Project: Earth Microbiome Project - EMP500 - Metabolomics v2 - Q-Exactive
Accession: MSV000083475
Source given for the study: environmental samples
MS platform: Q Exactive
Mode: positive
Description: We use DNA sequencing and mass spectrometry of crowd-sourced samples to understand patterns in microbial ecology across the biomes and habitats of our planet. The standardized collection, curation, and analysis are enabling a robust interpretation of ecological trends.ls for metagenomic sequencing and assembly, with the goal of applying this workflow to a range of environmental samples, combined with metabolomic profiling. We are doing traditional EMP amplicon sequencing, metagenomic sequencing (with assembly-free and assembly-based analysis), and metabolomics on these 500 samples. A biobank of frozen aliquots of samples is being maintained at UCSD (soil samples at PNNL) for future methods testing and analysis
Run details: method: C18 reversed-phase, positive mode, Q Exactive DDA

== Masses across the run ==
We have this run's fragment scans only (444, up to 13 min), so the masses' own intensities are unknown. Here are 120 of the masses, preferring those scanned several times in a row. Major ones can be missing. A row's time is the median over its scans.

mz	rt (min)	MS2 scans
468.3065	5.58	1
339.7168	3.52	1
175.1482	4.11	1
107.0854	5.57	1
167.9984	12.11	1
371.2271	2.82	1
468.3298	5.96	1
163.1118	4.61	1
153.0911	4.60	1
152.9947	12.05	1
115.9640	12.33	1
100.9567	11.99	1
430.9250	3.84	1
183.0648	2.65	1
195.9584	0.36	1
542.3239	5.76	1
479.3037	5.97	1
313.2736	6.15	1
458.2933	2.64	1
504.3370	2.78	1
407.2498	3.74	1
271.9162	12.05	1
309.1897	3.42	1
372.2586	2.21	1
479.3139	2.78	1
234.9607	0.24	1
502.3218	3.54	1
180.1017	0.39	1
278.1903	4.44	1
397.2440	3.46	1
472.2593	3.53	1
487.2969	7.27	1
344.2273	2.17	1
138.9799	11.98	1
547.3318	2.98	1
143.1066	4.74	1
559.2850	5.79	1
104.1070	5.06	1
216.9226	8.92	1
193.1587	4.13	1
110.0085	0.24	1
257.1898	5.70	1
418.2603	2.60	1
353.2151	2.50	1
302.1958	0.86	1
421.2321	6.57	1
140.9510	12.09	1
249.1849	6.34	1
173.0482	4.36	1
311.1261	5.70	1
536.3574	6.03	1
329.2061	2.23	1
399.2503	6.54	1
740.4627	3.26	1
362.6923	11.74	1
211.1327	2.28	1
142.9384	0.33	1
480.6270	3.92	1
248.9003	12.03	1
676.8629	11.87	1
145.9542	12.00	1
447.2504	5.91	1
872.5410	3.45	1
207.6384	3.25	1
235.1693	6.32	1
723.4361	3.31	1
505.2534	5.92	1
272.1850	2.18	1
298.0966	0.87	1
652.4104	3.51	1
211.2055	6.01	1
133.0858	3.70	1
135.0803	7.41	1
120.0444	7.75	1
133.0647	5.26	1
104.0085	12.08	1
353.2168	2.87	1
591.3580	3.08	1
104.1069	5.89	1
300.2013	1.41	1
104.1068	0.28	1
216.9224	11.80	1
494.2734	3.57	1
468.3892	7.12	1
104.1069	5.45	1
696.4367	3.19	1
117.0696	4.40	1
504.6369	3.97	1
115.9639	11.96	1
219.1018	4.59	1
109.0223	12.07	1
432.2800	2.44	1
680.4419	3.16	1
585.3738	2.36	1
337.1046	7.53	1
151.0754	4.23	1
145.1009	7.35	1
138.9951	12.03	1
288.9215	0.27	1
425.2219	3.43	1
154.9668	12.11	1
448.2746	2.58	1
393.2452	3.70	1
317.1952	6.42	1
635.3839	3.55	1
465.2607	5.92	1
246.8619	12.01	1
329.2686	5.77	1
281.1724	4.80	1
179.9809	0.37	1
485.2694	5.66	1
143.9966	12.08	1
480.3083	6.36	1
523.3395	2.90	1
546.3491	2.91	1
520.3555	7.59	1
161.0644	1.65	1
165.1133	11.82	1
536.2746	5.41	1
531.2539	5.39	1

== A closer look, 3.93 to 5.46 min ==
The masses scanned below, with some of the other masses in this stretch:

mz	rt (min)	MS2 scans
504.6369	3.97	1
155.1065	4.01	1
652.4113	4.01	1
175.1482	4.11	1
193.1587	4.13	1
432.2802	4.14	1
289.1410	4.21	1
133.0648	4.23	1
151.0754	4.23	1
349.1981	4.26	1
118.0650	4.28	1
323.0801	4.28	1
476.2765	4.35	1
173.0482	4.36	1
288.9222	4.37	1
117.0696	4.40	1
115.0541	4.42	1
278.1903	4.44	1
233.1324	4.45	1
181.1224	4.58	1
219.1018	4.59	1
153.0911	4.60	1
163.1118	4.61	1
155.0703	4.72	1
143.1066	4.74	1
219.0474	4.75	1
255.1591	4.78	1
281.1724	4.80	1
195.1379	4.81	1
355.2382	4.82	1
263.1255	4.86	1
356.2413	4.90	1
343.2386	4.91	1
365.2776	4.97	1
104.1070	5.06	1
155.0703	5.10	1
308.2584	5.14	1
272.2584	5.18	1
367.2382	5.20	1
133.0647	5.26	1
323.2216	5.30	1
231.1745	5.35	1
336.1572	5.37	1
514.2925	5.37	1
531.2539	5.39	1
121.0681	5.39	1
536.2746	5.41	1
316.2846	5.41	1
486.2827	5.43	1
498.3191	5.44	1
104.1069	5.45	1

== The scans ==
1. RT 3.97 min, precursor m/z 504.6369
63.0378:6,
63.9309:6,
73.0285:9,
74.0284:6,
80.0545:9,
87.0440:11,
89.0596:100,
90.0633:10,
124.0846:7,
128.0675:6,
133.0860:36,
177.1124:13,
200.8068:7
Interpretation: Fragments with one fitting formula: 133.0860 C6H13O3+, 89.0596 C4H9O2+, 87.0440 C4H7O2+, 73.0285 C3H5O2+.

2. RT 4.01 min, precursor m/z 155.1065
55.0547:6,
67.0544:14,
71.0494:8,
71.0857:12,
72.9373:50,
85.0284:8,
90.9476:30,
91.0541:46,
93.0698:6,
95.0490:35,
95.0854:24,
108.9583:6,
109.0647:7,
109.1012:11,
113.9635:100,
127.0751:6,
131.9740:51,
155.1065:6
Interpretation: C9H15O2+; most likely C9H14O2 as [M+H]+. No structure assigned. Some main peaks are unassigned, so the spectrum may be mixed.

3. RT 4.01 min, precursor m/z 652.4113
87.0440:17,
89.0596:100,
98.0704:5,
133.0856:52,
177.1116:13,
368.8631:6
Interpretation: Likely HO-PEG14-OH, OCCOCCOCCOCCOCCOCCOCCOCCOCCOCCOCCOCCOCCOCCO (C28H58O15, [M+NH4]+). (p = 0.86). Class: Organooxygen compounds.
Peak formulas, by exact mass:
- m/z 177.1116 C8H17O4+ (piece *CCOCCOCCOCCO)
- m/z 133.0856 C6H13O3+ (piece *CCOCCOCCO)
- m/z 89.0596 C4H9O2+ (piece *CCOCCO)
- m/z 87.0440 C4H7O2+
Candidates for C28H58O15 [M+NH4]+, with the chance of each:
- HO-PEG14-OH, OCCOCCOCCOCCOCCOCCOCCOCCOCCOCCOCCOCCOCCOCCO, p=86%
- something else, p=14%

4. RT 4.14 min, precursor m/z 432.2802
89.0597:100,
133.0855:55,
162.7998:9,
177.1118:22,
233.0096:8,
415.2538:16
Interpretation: Likely Nonaethylene glycol, OCCOCCOCCOCCOCCOCCOCCOCCOCCO (C18H38O10, [M+NH4]+). (p = 0.87). Class: Organooxygen compounds.
Peak formulas, by exact mass:
- m/z 415.2538 C18H39O10+ (NH3 lost)
- m/z 177.1118 C8H17O4+ (piece *CCOCCOCCOCCO)
- m/z 133.0855 C6H13O3+ (piece *CCOCCOCCO)
- m/z 89.0597 C4H9O2+ (piece *CCOCCO)
Candidates for C18H38O10 [M+NH4]+, with the chance of each:
- Nonaethylene glycol, OCCOCCOCCOCCOCCOCCOCCOCCOCCO, p=87%
- something else, p=13%

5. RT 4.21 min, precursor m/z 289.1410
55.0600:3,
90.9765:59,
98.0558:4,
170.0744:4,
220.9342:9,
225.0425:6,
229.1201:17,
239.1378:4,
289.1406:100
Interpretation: Tentative composition C15H22NaO4+. A better scan would help confirm this.

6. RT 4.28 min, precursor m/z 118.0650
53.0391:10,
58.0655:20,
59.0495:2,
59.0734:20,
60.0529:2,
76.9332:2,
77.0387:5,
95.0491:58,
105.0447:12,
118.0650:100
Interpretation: Tentative composition C8H8N+.

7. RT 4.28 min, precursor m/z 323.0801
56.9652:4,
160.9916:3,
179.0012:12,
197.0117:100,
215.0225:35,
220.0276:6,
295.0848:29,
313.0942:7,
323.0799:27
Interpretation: Likely metal adduct ion. (p = 0.71)

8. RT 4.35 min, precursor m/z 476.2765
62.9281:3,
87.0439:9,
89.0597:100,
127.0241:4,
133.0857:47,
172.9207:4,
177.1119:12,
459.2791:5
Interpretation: Formula candidates: C23H43NO7P+ 0.57. Top candidate: [M+H]+ of C23H42NO7P. If C23H43NO7P+: assigned product ions: 177.1119 C8H17O4+, 133.0857 C6H13O3+, 89.0597 C4H9O2+, 87.0439 C4H7O2+.

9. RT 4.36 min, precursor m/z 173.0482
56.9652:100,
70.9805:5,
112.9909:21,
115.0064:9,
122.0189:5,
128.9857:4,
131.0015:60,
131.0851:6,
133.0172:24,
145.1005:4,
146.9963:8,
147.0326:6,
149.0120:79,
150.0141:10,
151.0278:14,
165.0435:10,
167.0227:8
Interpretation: Likely calcium adduct ion: CaC6H13O3+. (p = 0.76)

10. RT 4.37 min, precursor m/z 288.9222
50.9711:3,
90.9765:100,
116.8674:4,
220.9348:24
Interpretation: Likely inorganic or metal-containing ion. (p = 0.65)

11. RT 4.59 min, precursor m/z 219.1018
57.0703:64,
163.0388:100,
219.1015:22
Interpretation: Tentative composition C13H15O3+. (p = 0.63).
Peak formulas, by exact mass:
- m/z 219.1015 C13H15O3+ precursor
- m/z 163.0388 C9H7O3+ (C4H8 lost)
- m/z 57.0703 C4H9+ (C9H6O3 lost)

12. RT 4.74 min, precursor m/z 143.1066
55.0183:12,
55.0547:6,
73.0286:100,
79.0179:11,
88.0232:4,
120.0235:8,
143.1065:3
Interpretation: C8H15O2+; most likely C8H14O2 as [M+H]+. No structure assigned. (p = 0.83).
Peak formulas, by exact mass:
- m/z 143.1065 C8H15O2+ precursor
- m/z 73.0286 C3H5O2+ (C5H10 lost)
- m/z 55.0547 C4H7+ (C4H8O2 lost)
- m/z 55.0183 C3H3O+ (C5H12O lost)

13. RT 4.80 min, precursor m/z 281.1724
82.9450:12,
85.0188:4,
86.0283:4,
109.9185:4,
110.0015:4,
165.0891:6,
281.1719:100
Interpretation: Tentative composition C14H26NaO4+. This ion alone may not settle the call.

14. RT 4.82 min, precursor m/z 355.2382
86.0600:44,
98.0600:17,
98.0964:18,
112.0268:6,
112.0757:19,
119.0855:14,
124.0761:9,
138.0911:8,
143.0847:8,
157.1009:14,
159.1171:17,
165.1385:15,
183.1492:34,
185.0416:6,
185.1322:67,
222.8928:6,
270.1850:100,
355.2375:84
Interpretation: Tentative composition C22H31N2O2+. (p = 0.82).
Peak formulas, by exact mass:
- m/z 355.2375 C22H31N2O2+ precursor
- m/z 270.1850 C18H24NO+ (C4H7NO lost)
- m/z 185.1322 C14H17+ (C8H14N2O2 lost)
- m/z 183.1492 C10H19N2O+ (C12H12O lost)
- m/z 165.1385 C10H17N2+ (C12H14O2 lost)
- m/z 159.1171 C12H15+ (C10H16N2O2 lost)
- m/z 157.1009 C12H13+ (C10H18N2O2 lost)
- m/z 143.0847 C11H11+
- m/z 138.0911 C8H12NO+
- m/z 124.0761 C7H10NO+
- m/z 119.0855 C9H11+
- m/z 112.0757 C6H10NO+
- m/z 98.0964 C6H12N+
- m/z 98.0600 C5H8NO+
- m/z 86.0600 C4H8NO+

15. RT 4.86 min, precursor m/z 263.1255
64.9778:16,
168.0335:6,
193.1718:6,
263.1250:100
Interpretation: Tentative composition C13H20NaO4+. This ion alone may not settle the call.

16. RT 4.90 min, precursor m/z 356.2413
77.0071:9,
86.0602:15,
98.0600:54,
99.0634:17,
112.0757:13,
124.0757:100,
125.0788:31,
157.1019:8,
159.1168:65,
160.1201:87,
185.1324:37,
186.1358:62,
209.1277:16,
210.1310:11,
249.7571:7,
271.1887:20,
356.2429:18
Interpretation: Tentative composition C22H31N2O2+. What was isolated is the M+1 isotope of that ion. (p = 0.67)

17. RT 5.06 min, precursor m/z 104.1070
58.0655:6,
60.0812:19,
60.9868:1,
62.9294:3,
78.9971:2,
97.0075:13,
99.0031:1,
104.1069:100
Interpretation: Likely Choline, C[N+](C)(C)CCO or a close isomer (C5H14NO, [M]+). (p = 0.75).
Peak formulas, by exact mass:
- m/z 104.1069 C5H14NO+ precursor
- m/z 60.0812 C3H10N+ (C2H4O lost)
- m/z 58.0655 C3H8N+ (C2H6O lost)
Candidates for C5H14NO [M]+, with the chance of each:
- Choline, C[N+](C)(C)CCO, p=50%
- something else, p=50%

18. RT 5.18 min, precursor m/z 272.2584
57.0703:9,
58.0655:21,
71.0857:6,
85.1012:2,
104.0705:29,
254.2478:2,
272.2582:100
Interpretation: Likely 2-(Dodecyldimethylammonio)acetate, CCCCCCCCCCCC[N+](C)(C)CC(=O)[O-] or a close isomer (C16H33NO2, [M+H]+). (p = 0.82). Class: Carboxylic acids and derivatives.
Peak formulas, by exact mass:
- m/z 272.2582 C16H34NO2+ precursor
- m/z 254.2478 C16H32NO+ (H2O lost)
- m/z 104.0705 C4H10NO2+ (C12H24 lost)
- m/z 85.1012 C6H13+ (C10H21NO2 lost)
- m/z 71.0857 C5H11+
- m/z 58.0655 C3H8N+
- m/z 57.0703 C4H9+

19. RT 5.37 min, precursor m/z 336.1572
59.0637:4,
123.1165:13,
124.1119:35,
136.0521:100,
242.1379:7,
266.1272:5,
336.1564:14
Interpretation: Tentative composition C15H27ClNO5+. (p = 0.50).
Peak formulas, by exact mass:
- m/z 336.1564 C15H27ClNO5+ precursor
- m/z 242.1379 C12H20NO4+ (C3H7ClO lost)
- m/z 136.0521 C5H11ClNO+
- m/z 124.1119 C8H14N+
- m/z 123.1165 C9H15+
Candidates for C15H26ClNO5 [M+H]+, with the chance of each:
- CC1(C)CC(OC(=O)CCC(=O)O)CC(C)(C)N1OCCCl (in silico), p=15%
- something else, p=85%

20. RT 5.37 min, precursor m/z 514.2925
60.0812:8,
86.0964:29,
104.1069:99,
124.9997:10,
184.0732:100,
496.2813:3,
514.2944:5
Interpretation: Fragments are those of a lysophosphatidylcholine. Mass fits LPC 18:5, C26H44NO7P, as [M+H]+.
Peak formulas, by exact mass:
- m/z 514.2944 C26H45NO7P+ precursor
- m/z 184.0732 C5H15NO4P+
- m/z 124.9997 C2H6O4P+
- m/z 104.1069 C5H14NO+
- m/z 86.0964 C5H12N+
- m/z 60.0812 C3H10N+

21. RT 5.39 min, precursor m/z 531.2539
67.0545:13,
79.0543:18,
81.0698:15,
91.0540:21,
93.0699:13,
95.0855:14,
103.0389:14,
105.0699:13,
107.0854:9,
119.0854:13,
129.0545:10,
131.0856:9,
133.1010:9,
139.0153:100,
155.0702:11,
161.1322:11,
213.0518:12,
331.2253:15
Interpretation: Formula candidates: C26H44O7PS+ 0.12. Fragments with one fitting formula: 161.1322 C12H17+, 155.0702 C8H11O3+, 133.1010 C10H13+, 131.0856 C10H11+, 129.0545 C6H9O3+, 119.0854 C9H11+, 107.0854 C8H11+, 105.0699 C8H9+, 103.0389 C4H7O3+, 95.0855 C7H11+, 93.0699 C7H9+, 91.0540 C7H7+, 81.0698 C6H9+, 79.0543 C6H7+, 67.0545 C5H7+.

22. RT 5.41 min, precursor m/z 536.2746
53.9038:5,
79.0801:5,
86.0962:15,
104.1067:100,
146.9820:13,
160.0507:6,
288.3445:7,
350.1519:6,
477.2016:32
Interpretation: Elutes with scan 20, and together they fit one molecule, C26H44NO7P, as [M+H]+ there and [M+Na]+ here. A weak lead: LPC 18:5, C26H44NO7P, [M+Na]+. (p = 0.54).
Peak formulas, by exact mass:
- m/z 477.2016 C23H35NaO7P+ (C3H9N lost)
- m/z 350.1519 C18H25NO4P+
- m/z 146.9820 C2H5NaO4P+
- m/z 104.1067 C5H14NO+
- m/z 86.0962 C5H12N+

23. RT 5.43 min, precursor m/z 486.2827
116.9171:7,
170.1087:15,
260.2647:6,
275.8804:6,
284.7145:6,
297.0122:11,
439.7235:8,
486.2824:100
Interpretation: The ion is C26H41NNaO6+. This ion alone may not settle the call.

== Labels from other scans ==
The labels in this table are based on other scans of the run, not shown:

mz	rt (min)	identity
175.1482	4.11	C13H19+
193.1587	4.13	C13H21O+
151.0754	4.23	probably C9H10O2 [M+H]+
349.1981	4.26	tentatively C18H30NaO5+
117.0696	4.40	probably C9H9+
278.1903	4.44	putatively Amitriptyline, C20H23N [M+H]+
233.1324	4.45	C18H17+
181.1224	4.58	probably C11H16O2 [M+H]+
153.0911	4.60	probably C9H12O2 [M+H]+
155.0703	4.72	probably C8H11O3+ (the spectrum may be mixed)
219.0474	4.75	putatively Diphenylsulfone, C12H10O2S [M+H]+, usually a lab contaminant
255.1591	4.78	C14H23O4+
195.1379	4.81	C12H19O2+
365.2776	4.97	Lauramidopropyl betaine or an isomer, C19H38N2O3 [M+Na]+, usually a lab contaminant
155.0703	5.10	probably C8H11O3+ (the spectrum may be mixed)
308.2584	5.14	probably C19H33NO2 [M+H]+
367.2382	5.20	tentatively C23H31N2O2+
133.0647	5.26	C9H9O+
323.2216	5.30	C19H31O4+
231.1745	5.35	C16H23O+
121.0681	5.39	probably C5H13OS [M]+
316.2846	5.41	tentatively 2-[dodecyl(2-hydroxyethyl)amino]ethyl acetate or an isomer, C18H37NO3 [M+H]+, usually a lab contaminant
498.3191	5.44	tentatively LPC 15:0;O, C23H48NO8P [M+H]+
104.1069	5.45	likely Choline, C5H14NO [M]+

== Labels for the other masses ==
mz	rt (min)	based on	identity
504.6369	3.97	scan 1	unlabelled
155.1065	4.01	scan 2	probably C9H14O2 [M+H]+ (the spectrum may be mixed)
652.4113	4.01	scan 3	likely HO-PEG14-OH, C28H58O15 [M+NH4]+, usually a lab contaminant
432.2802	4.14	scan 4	likely Nonaethylene glycol, C18H38O10 [M+NH4]+, usually a lab contaminant
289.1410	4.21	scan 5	tentatively C15H22NaO4+
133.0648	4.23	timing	probably [M+H-H2O]+ of the molecule that gives 151.0754 (C9H10O2)
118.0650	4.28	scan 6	tentatively C8H8N+
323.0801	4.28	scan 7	probably a metal adduct ion
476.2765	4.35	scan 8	unlabelled
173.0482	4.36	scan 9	probably a calcium adduct ion
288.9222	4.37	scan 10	probably an inorganic or metal-containing ion
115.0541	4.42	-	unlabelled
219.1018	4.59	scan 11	tentatively C13H15O3+
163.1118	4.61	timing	probably [M+H-H2O]+ of the molecule that gives 181.1224 (C11H16O2)
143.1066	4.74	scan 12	probably C8H14O2 [M+H]+
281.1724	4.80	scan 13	tentatively C14H26NaO4+
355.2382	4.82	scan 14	tentatively C22H31N2O2+
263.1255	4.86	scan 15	tentatively C13H20NaO4+
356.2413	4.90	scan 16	perhaps an isotope peak of C22H31N2O2+
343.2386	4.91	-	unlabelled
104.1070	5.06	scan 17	likely Choline or an isomer, C5H14NO [M]+
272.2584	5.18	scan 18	likely 2-(Dodecyldimethylammonio)acetate or an isomer, C16H33NO2 [M+H]+, usually a lab contaminant
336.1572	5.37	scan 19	tentatively C15H27ClNO5+
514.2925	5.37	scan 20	LPC 18:5, C26H44NO7P [M+H]+
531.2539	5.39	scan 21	unlabelled
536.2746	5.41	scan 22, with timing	probably [M+Na]+ of the molecule that gives 514.2925 (LPC 18:5)
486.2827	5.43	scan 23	probably C26H41NNaO6+

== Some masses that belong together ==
- At 4.23 min, 2 masses probably come from one molecule, C9H10O2: 151.0754 [M+H]+ and 133.0648 [M+H-H2O]+.
- At 4.58 min, 2 masses probably come from one molecule, C11H16O2: 181.1224 [M+H]+ and 163.1118 [M+H-H2O]+.
- At 5.37 min, 2 masses probably come from one molecule, LPC 18:5 (C26H44NO7P): 514.2925 [M+H]+ and 536.2746 [M+Na]+.